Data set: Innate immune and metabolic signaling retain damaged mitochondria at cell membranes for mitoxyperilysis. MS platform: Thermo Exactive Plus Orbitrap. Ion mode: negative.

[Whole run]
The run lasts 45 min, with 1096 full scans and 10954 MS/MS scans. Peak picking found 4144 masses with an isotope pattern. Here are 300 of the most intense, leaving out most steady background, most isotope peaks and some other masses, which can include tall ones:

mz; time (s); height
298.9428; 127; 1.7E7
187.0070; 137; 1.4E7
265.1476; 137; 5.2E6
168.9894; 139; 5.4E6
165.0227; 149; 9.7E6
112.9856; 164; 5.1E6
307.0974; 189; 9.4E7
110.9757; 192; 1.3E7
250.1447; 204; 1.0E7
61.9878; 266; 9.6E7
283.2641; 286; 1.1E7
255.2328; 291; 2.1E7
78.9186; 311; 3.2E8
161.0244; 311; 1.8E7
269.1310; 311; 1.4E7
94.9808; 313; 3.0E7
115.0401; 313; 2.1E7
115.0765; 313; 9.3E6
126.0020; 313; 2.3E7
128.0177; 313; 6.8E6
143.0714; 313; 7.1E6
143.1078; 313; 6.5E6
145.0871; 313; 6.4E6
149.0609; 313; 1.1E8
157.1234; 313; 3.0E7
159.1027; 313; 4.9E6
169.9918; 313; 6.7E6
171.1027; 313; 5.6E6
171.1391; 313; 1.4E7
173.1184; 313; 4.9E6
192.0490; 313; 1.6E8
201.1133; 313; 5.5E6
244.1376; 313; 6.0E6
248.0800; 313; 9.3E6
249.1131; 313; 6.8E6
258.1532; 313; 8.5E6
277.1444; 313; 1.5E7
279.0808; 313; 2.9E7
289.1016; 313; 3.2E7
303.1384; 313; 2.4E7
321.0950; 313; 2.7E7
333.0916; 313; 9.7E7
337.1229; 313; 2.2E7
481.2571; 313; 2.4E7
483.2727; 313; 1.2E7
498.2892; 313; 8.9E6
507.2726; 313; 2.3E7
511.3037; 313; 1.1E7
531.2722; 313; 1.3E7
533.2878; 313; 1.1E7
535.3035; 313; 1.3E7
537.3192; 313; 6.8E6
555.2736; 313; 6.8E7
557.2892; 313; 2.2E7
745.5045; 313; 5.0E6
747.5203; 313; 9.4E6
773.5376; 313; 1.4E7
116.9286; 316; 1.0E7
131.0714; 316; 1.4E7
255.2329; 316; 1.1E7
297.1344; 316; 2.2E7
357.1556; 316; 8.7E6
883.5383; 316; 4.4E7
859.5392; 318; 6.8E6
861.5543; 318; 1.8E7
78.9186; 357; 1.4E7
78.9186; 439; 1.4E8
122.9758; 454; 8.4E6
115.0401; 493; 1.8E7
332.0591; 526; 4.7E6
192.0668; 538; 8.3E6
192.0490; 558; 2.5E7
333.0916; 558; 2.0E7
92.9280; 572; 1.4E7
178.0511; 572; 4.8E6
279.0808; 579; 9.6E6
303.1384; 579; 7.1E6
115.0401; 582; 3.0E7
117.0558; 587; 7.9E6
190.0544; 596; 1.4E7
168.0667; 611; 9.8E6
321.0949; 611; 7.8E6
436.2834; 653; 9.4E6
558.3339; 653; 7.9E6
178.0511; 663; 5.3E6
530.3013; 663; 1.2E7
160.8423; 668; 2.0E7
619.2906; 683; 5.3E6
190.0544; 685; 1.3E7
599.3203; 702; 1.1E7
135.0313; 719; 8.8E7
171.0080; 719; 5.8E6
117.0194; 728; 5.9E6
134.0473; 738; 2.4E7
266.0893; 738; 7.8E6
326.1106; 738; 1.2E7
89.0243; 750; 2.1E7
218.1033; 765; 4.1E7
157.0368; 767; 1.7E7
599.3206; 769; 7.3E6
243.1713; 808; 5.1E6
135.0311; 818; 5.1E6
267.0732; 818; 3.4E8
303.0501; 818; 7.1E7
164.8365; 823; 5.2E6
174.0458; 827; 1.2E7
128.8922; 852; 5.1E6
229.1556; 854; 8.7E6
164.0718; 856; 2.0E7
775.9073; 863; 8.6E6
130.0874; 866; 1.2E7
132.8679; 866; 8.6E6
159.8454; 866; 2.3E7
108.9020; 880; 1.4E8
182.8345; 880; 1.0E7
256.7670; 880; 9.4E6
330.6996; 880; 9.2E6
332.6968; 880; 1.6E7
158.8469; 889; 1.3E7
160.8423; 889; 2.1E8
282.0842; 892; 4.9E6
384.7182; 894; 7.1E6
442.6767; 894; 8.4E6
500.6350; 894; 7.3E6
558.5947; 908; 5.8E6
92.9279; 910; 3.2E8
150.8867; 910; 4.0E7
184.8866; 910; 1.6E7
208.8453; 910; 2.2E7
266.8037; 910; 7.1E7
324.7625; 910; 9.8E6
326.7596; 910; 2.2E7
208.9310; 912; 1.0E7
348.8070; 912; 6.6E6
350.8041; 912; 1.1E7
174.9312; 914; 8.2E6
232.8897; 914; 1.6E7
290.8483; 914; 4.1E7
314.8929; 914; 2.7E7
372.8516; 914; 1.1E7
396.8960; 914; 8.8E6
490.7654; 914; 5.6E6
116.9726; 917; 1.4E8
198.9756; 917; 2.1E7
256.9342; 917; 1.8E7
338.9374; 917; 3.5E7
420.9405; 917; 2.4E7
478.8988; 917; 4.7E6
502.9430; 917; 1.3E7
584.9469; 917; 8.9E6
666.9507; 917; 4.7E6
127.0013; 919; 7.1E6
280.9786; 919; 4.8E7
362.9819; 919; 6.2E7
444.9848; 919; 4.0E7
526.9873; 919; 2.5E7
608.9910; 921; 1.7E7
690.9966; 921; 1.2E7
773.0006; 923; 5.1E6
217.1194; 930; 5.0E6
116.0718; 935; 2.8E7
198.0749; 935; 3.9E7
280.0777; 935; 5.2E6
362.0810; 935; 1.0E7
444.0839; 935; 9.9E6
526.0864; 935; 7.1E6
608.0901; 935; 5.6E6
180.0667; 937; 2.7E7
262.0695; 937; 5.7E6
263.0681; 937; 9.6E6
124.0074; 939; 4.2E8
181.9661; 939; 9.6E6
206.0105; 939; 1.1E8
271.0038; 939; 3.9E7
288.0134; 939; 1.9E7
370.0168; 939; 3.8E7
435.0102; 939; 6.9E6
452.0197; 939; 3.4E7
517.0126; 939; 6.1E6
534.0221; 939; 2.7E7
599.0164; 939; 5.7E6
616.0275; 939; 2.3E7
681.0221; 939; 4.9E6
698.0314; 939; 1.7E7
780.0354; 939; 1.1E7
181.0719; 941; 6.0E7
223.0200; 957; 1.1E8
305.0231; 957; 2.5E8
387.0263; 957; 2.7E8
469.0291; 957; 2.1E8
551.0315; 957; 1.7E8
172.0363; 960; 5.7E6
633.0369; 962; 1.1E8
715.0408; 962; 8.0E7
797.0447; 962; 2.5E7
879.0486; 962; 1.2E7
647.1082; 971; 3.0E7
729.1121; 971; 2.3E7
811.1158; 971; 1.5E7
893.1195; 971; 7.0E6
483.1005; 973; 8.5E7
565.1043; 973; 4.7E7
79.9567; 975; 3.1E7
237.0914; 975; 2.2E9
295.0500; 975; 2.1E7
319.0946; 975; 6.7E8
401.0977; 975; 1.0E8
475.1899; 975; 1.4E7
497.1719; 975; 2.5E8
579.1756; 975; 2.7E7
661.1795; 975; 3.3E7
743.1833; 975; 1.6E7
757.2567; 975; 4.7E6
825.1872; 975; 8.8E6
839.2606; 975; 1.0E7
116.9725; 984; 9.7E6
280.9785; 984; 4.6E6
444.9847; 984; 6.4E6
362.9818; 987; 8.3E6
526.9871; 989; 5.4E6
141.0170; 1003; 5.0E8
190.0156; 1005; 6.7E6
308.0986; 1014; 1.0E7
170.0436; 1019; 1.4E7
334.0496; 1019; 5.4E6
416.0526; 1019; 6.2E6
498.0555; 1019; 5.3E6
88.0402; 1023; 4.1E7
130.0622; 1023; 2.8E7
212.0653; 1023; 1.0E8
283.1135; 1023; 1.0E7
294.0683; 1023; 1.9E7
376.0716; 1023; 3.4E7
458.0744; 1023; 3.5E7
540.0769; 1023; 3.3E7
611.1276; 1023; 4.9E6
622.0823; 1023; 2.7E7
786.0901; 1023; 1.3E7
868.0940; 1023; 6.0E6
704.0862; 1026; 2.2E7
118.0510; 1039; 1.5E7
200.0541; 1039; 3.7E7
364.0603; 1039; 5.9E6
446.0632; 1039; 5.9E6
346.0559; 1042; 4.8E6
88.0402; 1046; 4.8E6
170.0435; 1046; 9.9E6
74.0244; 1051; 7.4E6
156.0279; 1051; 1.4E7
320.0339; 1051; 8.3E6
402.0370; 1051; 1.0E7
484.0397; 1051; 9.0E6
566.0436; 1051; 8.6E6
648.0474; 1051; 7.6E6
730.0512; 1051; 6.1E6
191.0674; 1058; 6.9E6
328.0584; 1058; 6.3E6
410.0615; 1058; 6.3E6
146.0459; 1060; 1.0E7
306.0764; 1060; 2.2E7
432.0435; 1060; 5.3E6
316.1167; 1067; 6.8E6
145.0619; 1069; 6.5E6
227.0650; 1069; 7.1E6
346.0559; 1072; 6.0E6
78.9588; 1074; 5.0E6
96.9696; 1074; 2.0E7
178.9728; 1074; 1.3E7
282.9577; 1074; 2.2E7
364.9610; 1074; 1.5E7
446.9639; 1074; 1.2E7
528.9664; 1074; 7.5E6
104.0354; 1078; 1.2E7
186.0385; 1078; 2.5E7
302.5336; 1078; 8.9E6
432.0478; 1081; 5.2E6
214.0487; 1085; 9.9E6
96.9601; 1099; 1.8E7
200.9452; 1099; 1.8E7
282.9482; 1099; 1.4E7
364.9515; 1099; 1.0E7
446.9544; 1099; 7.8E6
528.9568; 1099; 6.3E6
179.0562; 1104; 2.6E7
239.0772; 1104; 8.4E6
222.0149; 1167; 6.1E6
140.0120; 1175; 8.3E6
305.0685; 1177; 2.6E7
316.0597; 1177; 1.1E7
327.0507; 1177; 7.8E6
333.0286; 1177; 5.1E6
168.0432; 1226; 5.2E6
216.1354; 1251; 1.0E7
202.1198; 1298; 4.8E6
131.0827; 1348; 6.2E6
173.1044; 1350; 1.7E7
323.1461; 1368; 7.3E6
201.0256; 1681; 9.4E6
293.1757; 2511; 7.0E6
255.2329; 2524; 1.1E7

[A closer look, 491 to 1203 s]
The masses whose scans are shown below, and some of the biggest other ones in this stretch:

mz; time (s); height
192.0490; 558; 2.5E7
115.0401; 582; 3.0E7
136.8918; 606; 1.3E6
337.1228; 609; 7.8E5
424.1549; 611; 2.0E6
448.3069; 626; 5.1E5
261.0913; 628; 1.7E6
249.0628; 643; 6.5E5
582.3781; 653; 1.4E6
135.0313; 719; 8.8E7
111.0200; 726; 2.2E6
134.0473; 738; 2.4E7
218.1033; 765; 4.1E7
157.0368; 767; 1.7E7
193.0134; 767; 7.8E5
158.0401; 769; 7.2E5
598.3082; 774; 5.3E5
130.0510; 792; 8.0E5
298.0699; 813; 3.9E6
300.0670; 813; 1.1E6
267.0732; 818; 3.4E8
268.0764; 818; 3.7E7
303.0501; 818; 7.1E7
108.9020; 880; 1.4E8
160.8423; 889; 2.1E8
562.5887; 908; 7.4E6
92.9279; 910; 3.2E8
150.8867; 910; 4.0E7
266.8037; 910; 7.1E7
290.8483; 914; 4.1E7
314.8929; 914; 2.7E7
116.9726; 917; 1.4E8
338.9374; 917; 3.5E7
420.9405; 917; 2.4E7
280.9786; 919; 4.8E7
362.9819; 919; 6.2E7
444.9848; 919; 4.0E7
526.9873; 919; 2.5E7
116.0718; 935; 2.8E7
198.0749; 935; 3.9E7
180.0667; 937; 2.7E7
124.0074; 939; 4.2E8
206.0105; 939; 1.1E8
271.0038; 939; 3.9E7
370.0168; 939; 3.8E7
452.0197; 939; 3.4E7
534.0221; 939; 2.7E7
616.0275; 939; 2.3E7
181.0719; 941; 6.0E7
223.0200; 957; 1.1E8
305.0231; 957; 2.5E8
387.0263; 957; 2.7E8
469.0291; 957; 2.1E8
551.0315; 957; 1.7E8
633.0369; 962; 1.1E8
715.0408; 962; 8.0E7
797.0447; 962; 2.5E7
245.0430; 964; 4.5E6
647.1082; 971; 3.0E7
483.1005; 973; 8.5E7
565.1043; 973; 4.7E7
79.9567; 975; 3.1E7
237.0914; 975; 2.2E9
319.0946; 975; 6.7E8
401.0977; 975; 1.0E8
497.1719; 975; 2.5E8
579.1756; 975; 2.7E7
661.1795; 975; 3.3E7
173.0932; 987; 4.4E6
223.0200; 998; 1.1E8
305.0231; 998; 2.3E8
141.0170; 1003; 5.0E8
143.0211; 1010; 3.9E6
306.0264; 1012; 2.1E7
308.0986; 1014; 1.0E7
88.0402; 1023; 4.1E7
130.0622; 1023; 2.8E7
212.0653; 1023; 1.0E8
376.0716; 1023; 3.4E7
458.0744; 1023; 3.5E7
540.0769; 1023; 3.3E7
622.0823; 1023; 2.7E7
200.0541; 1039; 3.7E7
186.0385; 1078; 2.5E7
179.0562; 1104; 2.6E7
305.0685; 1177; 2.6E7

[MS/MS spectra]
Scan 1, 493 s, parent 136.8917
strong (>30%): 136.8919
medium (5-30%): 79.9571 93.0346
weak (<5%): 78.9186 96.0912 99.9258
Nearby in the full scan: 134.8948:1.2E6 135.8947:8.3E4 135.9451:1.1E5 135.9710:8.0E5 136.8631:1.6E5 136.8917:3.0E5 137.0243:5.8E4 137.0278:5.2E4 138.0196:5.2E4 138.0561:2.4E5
Likely inorganic or metal-containing ion. (p = 0.80) The spectrum may be mixed.

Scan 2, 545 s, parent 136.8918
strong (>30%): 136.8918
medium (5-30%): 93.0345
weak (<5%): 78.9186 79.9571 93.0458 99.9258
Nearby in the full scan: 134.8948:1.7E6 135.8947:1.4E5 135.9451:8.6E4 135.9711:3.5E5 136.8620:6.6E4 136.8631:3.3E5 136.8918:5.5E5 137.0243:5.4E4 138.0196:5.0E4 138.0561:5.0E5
Likely inorganic or metal-containing ion. This scan alone may not settle the call. (p = 0.78)

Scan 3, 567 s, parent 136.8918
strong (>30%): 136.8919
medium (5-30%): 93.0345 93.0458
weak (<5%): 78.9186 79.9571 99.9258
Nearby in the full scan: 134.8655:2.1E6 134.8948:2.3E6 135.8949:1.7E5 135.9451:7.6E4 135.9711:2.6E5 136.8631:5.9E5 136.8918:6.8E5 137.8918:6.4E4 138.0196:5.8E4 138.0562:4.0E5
No confident match or formula. The spectrum may be mixed.

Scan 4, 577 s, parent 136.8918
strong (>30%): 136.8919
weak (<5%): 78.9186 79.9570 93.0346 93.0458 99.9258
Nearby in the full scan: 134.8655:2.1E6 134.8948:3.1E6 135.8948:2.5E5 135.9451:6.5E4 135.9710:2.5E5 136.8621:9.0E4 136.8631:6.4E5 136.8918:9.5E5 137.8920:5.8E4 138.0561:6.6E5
Likely inorganic or metal-containing ion. This scan alone may not settle the call. (p = 0.78)

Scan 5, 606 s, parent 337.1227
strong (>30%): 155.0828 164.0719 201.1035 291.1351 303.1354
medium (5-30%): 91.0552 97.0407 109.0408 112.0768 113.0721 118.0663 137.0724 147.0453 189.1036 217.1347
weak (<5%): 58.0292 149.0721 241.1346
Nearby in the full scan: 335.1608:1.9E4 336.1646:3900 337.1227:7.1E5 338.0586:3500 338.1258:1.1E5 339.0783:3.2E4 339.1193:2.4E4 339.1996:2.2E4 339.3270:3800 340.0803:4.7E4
Ion C16H21N2O4S-, likely [M-H]- of C16H22N2O4S; structure open. (p = 0.93).
Assigned peaks: 303.1354 C16H19N2O4- (H2S lost) | 291.1351 C15H19N2O4- (CH2S lost) | 241.1346 C15H17N2O- (CH4O3S lost) | 217.1347 C13H17N2O- | 201.1035 C12H13N2O- | 189.1036 C11H13N2O- | 164.0719 C9H10NO2- | 155.0828 C7H11N2O2- | 147.0453 C9H7O2- | 137.0724 C7H9N2O- | 118.0663 C8H8N- | 113.0721 C5H9N2O- | 112.0768 C6H10NO- | 109.0408 C5H5N2O- | 97.0407 C4H5N2O- | 91.0552 C7H7-

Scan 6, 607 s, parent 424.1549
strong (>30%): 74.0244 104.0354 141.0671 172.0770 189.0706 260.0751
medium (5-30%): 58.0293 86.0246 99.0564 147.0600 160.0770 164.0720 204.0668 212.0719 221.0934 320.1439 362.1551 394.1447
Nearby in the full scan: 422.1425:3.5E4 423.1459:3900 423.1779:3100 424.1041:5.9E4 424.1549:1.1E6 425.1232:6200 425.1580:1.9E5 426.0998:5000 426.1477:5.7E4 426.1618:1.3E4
Ion C19H26N3O6S-, likely [M-H]- of C19H27N3O6S; structure open. (p = 0.99). Likely class: Polypeptides.
Structure candidates for C19H27N3O6S [M-H]-, most likely first: 22% CSCCC(NC(C)=O)C(=O)NC(Cc1ccccc1)C(=O)NC(CO)C(=O)O (in silico) | 78% not listed
Assigned peaks: 394.1447 C18H24N3O5S- (CH2O lost) | 362.1551 C18H24N3O3S- (CH2O3 lost) | 320.1439 C16H22N3O2S- | 260.0751 C14H14NO2S- | 221.0934 C11H13N2O3- | 204.0668 C11H10NO3- | 172.0770 C11H10NO- | 164.0720 C9H10NO2- | 160.0770 C10H10NO- | 147.0600 C5H11N2OS- | 141.0671 C6H9N2O2- | 104.0354 C3H6NO3- | 99.0564 C4H7N2O- | 86.0246 C3H4NO2- | 74.0244 C2H4NO2- | 58.0293 C2H4NO-

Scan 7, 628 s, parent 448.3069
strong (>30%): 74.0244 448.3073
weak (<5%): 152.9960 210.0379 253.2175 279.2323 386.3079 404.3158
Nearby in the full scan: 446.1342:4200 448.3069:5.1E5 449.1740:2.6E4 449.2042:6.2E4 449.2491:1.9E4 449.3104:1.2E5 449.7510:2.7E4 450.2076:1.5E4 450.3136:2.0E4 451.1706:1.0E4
Glycoursodeoxycholic acid, CC(CCC(=O)NCC(=O)O)C1CCC2C3C(O)CC4CC(O)CCC4(C)C3CCC12C or a close isomer (C26H43NO5, [M-H]-). (p = 0.95). Likely class: Steroids and steroid derivatives.
Assigned peaks: 448.3073 C26H42NO5- (precursor) | 386.3079 C25H40NO2- (CH2O3 lost) | 74.0244 C2H4NO2-

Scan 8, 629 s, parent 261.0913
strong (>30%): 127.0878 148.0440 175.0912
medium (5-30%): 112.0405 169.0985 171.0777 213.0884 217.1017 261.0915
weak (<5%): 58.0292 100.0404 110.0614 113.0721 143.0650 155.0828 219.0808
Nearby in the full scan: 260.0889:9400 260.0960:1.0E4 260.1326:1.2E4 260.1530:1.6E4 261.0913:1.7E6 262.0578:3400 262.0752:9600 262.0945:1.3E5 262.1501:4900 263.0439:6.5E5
Ion C10H17N2O4S-, likely [M-H]- of C10H18N2O4S; structure open. (p = 0.99). Likely class: Carboxylic acids and derivatives.
Structure candidates for C10H18N2O4S [M-H]-, most likely first: 22% 2-(2-acetamidopropanoylamino)-4-methylsulfanylbutanoic acid, CSCCC(NC(=O)C(C)NC(C)=O)C(=O)O (in silico) | 78% not listed
Assigned peaks: 261.0915 C10H17N2O4S- (precursor) | 219.0808 C8H15N2O3S- (C2H2O lost) | 217.1017 C9H17N2O2S- (CO2 lost) | 213.0884 C9H13N2O4- (CH4S lost) | 175.0912 C7H15N2OS- (C3H2O3 lost) | 171.0777 C7H11N2O3- (C3H6OS lost) | 169.0985 C8H13N2O2- (C2H4O2S lost) | 148.0440 C5H10NO2S- | 127.0878 C6H11N2O- | 112.0405 C5H6NO2-

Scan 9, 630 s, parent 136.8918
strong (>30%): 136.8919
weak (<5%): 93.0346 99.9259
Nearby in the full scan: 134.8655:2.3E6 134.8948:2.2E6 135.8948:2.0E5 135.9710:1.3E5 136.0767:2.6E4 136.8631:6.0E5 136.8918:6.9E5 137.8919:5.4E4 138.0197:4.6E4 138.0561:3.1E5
Likely inorganic or metal-containing ion. This scan alone may not settle the call. (p = 0.78)

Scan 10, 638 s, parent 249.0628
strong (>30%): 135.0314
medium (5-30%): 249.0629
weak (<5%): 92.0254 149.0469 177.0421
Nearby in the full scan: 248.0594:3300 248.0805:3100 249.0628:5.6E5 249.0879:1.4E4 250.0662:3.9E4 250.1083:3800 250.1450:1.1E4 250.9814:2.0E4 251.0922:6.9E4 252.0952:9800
Ion C10H9N4O4-, likely [M-H]- of C10H10N4O4; structure open. (p = 0.99).
Assigned peaks: 249.0629 C10H9N4O4- (precursor) | 135.0314 C5H3N4O-

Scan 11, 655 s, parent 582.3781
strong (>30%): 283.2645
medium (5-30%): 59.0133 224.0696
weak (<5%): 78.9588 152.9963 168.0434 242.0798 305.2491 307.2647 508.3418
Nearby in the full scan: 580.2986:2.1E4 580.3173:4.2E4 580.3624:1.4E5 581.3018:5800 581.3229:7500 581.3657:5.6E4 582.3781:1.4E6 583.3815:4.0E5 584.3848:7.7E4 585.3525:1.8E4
A weak lead: LPC 18:0, C26H54NO7P, [M+CH3COO]-. (p = 0.60).
Assigned peaks: 283.2645 C18H35O2- | 224.0696 C7H15NO5P- | 59.0133 C2H3O2-

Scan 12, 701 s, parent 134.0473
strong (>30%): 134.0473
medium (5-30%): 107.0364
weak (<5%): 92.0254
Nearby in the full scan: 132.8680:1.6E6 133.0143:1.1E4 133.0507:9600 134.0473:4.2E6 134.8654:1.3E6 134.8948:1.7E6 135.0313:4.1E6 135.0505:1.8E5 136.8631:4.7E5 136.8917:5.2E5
Likely Adenine, Nc1nc[nH]c2ncnc1-2 (C5H5N5, [M-H]-). (p = 0.80).
Structure candidates for C5H5N5 [M-H]-, most likely first: 80% Adenine, Nc1nc[nH]c2ncnc1-2 | 4% 3H-imidazo[4,5-b]pyrazin-5-amine, Nc1cnc2nc[nH]c2n1 | 4% 2-Aminopurine, Nc1ncc2[nH]cnc2n1 | 12% not listed
Assigned peaks: 134.0473 C5H4N5- (precursor) | 107.0364 C4H3N4- (HCN lost) | 92.0254 C4H2N3- (CH2N2 lost)

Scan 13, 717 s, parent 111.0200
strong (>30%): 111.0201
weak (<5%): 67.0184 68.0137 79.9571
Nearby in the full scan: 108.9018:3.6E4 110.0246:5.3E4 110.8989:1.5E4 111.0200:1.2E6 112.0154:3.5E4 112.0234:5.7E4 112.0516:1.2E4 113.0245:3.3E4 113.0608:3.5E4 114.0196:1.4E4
Ion C4H3N2O2-, likely [M-H]- of C4H4N2O2; structure open.

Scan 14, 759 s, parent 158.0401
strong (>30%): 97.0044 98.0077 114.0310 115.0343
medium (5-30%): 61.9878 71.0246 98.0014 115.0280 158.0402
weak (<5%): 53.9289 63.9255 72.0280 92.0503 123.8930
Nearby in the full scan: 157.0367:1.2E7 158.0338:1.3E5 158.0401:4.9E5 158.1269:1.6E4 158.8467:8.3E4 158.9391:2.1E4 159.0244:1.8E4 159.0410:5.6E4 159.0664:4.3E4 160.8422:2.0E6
The ion is C4H5N4O3-. What was isolated is the M+1 isotope of that ion.

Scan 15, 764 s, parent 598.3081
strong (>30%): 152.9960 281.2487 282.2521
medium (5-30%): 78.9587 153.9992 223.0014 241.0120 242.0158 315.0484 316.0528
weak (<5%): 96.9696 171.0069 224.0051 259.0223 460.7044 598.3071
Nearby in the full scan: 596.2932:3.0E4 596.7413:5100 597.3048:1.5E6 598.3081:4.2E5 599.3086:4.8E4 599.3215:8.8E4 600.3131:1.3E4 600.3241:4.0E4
Lipid LPI 18:1 (C27H51O12P, [M-H]-); chains and positions are not fixed. What was isolated is the M+1 isotope of that ion. (p = 0.93)

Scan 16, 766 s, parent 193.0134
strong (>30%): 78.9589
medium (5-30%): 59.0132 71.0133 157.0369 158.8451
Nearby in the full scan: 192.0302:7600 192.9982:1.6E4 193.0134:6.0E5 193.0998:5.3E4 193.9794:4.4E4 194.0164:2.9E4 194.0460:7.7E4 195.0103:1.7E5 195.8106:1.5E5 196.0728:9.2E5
Tentative composition C4H6ClN4O3-. (p = 0.52).
Structure candidates for C4H6N4O3 [M+Cl]-, most likely first: 27% Allantoin, NC(=O)NC1N=C(O)N=C1O | 73% not listed
Assigned peaks: 157.0369 C4H5N4O3- (HCl lost) | 78.9589 CClO2- | 59.0132 C2H3O2-

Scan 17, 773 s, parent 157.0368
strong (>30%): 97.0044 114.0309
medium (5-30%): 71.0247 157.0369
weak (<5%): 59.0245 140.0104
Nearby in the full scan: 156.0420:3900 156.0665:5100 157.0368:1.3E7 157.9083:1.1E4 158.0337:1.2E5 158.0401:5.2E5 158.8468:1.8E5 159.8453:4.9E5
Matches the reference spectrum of Allantoin. Formula C4H6N4O3, ion [M-H]-, structure N=C(O)NC1N=C(O)N=C1O. The isomer allantonin (NC(=O)Nc1[nH]c(=O)[nH]c1O) fits about as well.
Assigned peaks: 157.0369 C4H5N4O3- (precursor) | 140.0104 C4H2N3O3- (NH3 lost) | 114.0309 C3H4N3O2- (HNCO lost) | 97.0044 C3HN2O2- (CH4N2O lost) | 71.0247 C2H3N2O- (C2H2N2O2 lost)

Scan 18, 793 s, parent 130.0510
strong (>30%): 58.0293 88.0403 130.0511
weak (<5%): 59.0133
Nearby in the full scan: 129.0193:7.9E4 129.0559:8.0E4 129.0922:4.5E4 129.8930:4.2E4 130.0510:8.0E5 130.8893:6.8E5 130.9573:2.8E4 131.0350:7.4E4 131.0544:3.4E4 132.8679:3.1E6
Likely N-Acetyl-beta-alanine, CC(=O)NCCC(=O)O (C5H9NO3, [M-H]-). (p = 0.79). Likely class: Carboxylic acids and derivatives.
Structure candidates for C5H9NO3 [M-H]-, most likely first: 79% N-Acetyl-beta-alanine, CC(=O)NCCC(=O)O | 21% not listed
Assigned peaks: 130.0511 C5H8NO3- (precursor) | 88.0403 C3H6NO2- (C2H2O lost) | 58.0293 C2H4NO- (C3H4O2 lost)

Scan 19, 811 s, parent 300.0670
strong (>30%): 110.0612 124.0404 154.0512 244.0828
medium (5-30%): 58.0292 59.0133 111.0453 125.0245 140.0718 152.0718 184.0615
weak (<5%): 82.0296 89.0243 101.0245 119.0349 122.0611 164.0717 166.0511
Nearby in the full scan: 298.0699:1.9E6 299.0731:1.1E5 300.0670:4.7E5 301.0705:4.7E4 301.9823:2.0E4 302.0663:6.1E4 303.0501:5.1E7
Fragments with one fitting formula: 154.0512 C7H8NO3-, 152.0718 C8H10NO2-, 140.0718 C7H10NO2-, 125.0245 C6H5O3-, 124.0404 C6H6NO2-, 111.0453 C6H7O2-, 110.0612 C6H8NO-, 59.0133 C2H3O2-, 58.0292 C2H4NO-.

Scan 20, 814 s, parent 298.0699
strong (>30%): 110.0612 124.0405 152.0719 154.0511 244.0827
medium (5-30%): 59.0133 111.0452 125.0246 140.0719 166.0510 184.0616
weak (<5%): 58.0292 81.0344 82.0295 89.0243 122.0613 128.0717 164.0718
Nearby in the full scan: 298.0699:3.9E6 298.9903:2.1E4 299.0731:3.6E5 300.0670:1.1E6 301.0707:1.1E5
Candidate ion formulas, none certain: C10H17ClNO7-, score 0.18. Fragments with one fitting formula: 154.0511 C7H8NO3-, 152.0719 C8H10NO2-, 140.0719 C7H10NO2-, 125.0246 C6H5O3-, 124.0405 C6H6NO2-, 111.0452 C6H7O2-, 110.0612 C6H8NO-, 59.0133 C2H3O2-.

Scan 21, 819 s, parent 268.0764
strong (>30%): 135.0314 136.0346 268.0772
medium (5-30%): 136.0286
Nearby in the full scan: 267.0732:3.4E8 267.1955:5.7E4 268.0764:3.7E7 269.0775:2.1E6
Tentative composition C10H11N4O5-. What was isolated is the M+1 isotope of that ion. (p = 0.60)

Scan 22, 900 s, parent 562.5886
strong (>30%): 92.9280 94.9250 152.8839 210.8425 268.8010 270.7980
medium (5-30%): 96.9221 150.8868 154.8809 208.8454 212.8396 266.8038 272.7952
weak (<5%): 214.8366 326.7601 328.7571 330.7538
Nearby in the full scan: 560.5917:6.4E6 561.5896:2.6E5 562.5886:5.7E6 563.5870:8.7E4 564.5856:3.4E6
Likely inorganic or metal-containing ion. (p = 0.80)

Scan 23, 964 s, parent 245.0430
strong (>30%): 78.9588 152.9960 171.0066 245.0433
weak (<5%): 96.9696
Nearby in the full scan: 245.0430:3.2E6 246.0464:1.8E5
The ion is C6H14O8P-. (p = 1.00).
Assigned peaks: 245.0433 C6H14O8P- (precursor) | 171.0066 C3H8O6P- (C3H6O2 lost) | 152.9960 C3H6O5P- (C3H8O3 lost) | 78.9588 O3P-

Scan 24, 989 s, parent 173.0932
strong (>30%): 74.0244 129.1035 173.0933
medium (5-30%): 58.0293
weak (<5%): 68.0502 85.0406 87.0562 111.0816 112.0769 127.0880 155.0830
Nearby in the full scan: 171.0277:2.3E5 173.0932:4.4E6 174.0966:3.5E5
Ion C7H13N2O3-, likely [M-H]- of C7H14N2O3; structure open. (p = 1.00). Likely class: Carboxylic acids and derivatives.
Structure candidates for C7H14N2O3 [M-H]-, most likely first: 46% val-gly, CC(C)C(N)C(=O)NCC(=O)O | 54% not listed
Assigned peaks: 173.0933 C7H13N2O3- (precursor) | 129.1035 C6H13N2O- (CO2 lost) | 74.0244 C2H4NO2- (C5H9NO lost) | 58.0293 C2H4NO-

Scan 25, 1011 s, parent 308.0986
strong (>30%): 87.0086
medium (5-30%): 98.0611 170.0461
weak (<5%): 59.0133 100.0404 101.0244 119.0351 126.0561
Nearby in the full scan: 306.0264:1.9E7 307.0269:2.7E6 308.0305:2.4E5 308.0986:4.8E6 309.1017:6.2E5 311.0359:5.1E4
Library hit: N-acetylneuraminate; C11H19NO9; [M-H]-; C(O)C(O)C(O)C1OC(O)(C(=O)O)CC(O)C1N=C(C)O. Ambiguous: Aceneuramic acid (CC(=O)NC(C(O)CC(=O)C(=O)O)C(O)C(O)C(O)CO) fits too.
Assigned peaks: 170.0461 C7H8NO4- | 126.0561 C6H8NO2- | 119.0351 C4H7O4- | 101.0244 C4H5O3- | 100.0404 C4H6NO2- | 98.0611 C5H8NO- | 87.0086 C3H3O3- | 59.0133 C2H3O2-

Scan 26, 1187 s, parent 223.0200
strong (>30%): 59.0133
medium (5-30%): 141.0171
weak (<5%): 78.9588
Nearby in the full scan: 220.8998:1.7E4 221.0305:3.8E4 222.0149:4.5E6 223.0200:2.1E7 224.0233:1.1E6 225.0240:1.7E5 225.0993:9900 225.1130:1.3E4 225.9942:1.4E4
Reads as salt cluster ion (C6H9O6Na2-). (p = 0.97)

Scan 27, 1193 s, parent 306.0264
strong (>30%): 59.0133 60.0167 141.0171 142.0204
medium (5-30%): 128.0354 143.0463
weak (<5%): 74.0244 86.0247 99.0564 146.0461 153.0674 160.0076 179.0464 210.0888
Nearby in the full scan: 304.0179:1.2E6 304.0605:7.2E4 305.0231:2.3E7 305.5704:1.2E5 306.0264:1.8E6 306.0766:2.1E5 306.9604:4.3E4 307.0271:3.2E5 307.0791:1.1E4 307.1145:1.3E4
Fragments with one fitting formula: 143.0463 C5H7N2O3-, 59.0133 C2H3O2-.

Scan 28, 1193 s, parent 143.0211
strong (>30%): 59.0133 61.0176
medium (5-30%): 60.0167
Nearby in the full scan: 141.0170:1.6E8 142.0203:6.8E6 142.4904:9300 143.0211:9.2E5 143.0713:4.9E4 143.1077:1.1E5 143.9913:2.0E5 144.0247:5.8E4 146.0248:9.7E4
Tentative composition C3H3N4O3-. (p = 0.58)

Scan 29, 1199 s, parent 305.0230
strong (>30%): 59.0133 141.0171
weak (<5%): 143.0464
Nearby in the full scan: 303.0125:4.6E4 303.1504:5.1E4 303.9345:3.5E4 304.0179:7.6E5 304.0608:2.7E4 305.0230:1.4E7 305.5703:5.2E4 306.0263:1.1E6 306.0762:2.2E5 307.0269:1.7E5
Reads as salt cluster ion (C8H12O8Na3-). (p = 0.97)

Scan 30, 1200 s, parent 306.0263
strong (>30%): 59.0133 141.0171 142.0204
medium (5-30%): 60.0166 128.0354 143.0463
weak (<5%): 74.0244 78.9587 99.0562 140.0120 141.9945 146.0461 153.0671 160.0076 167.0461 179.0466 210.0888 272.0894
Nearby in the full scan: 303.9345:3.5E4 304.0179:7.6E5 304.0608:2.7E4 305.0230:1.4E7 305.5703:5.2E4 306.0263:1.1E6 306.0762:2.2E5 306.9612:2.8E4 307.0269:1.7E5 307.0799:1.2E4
Fragments with one fitting formula: 143.0463 C5H7N2O3-, 59.0133 C2H3O2-.

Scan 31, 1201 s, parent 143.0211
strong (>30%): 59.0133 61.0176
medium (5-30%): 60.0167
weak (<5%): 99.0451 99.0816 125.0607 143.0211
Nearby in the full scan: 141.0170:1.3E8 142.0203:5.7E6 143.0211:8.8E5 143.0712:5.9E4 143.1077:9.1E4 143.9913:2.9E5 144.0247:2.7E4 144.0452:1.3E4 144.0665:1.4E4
Tentative composition C3H3N4O3-. (p = 0.58)

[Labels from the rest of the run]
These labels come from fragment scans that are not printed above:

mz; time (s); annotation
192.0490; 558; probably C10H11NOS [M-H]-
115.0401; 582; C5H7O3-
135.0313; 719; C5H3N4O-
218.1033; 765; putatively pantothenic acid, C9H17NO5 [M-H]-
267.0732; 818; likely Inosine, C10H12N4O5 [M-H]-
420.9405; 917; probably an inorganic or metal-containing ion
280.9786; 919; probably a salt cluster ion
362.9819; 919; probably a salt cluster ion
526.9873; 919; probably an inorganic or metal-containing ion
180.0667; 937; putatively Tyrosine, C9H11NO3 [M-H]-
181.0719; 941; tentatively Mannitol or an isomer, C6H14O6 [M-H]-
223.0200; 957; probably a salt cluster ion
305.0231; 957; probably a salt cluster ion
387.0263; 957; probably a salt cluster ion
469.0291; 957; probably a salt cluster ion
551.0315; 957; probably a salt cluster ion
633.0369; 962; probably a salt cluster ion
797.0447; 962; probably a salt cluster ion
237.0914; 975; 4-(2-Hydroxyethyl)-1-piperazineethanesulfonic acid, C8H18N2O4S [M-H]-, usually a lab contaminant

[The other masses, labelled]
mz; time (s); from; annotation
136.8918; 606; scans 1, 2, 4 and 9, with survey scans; probably an isotope peak of 134.8948
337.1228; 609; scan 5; probably C16H22N2O4S [M-H]-
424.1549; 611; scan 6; probably C19H27N3O6S [M-H]-
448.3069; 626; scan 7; Glycoursodeoxycholic acid or an isomer, C26H43NO5 [M-H]-
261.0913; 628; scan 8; probably C10H18N2O4S [M-H]-
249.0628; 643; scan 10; probably C10H10N4O4 [M-H]-
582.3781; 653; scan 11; tentatively LPC 18:0, C26H54NO7P [M+CH3COO]-
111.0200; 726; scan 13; probably C4H4N2O2 [M-H]-
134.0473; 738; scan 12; likely Adenine, C5H5N5 [M-H]-
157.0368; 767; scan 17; putatively Allantoin or an isomer, C4H6N4O3 [M-H]-
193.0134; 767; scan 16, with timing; probably [M+Cl]- of the molecule that gives 157.0368 (putatively Allantoin or an isomer)
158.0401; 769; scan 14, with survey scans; probably an isotope peak of 157.0368
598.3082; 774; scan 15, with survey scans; probably an isotope peak of 597.3049
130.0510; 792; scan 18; likely N-Acetyl-beta-alanine, C5H9NO3 [M-H]-
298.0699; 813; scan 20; unknown
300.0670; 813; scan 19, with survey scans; probably an isotope peak of 298.0699
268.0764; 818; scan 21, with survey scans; probably an isotope peak of 267.0732
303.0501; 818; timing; probably [M+Cl]- of the molecule that gives 267.0732 (likely Inosine)
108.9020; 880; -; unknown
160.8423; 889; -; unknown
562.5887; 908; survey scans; probably an isotope peak of 560.5917
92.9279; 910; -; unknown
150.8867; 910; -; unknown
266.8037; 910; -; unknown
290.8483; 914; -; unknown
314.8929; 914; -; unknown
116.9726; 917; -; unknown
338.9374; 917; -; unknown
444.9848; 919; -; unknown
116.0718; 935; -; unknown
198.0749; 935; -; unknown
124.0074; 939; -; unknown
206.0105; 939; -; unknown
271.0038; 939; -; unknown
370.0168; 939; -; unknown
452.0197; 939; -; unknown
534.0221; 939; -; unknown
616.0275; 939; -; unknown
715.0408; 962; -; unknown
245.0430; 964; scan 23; C6H14O8P-
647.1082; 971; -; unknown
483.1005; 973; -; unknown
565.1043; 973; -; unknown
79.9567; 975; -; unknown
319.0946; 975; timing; probably [M-H+CH3COONa]- of the molecule that gives 237.0914 (C8H18N2O4S), usually a lab contaminant
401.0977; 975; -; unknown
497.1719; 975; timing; probably [2M+Na-2H]- of the molecule that gives 237.0914 (C8H18N2O4S), usually a lab contaminant
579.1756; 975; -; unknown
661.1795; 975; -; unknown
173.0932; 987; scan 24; probably C7H14N2O3 [M-H]-
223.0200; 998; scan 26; probably a salt cluster ion
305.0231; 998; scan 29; probably a salt cluster ion
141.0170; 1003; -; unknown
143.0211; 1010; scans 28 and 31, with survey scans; probably an isotope peak of 141.0170, and not the ion that its scan alone suggests
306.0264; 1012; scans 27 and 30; unknown
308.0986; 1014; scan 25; putatively N-acetylneuraminate or an isomer, C11H19NO9 [M-H]-
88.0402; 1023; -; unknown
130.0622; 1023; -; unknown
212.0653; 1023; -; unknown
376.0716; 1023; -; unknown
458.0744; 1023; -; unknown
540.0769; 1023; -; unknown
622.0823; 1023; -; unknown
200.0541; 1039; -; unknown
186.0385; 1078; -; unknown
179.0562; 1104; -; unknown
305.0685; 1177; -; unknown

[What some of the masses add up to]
- At 767 s, 2 masses probably come from one molecule, putatively Allantoin or an isomer (C4H6N4O3): 157.0368 [M-H]- and 193.0134 [M+Cl]-.
- At 818 s, 2 masses probably come from one molecule, likely Inosine (C10H12N4O5): 267.0732 [M-H]- and 303.0501 [M+Cl]-.
- At 975 s, 3 masses probably come from one molecule, 4-(2-Hydroxyethyl)-1-piperazineethanesulfonic acid (C8H18N2O4S), usually a lab contaminant: 237.0914 [M-H]-, 319.0946 [M-H+CH3COONa]- and 497.1719 [2M+Na-2H]-.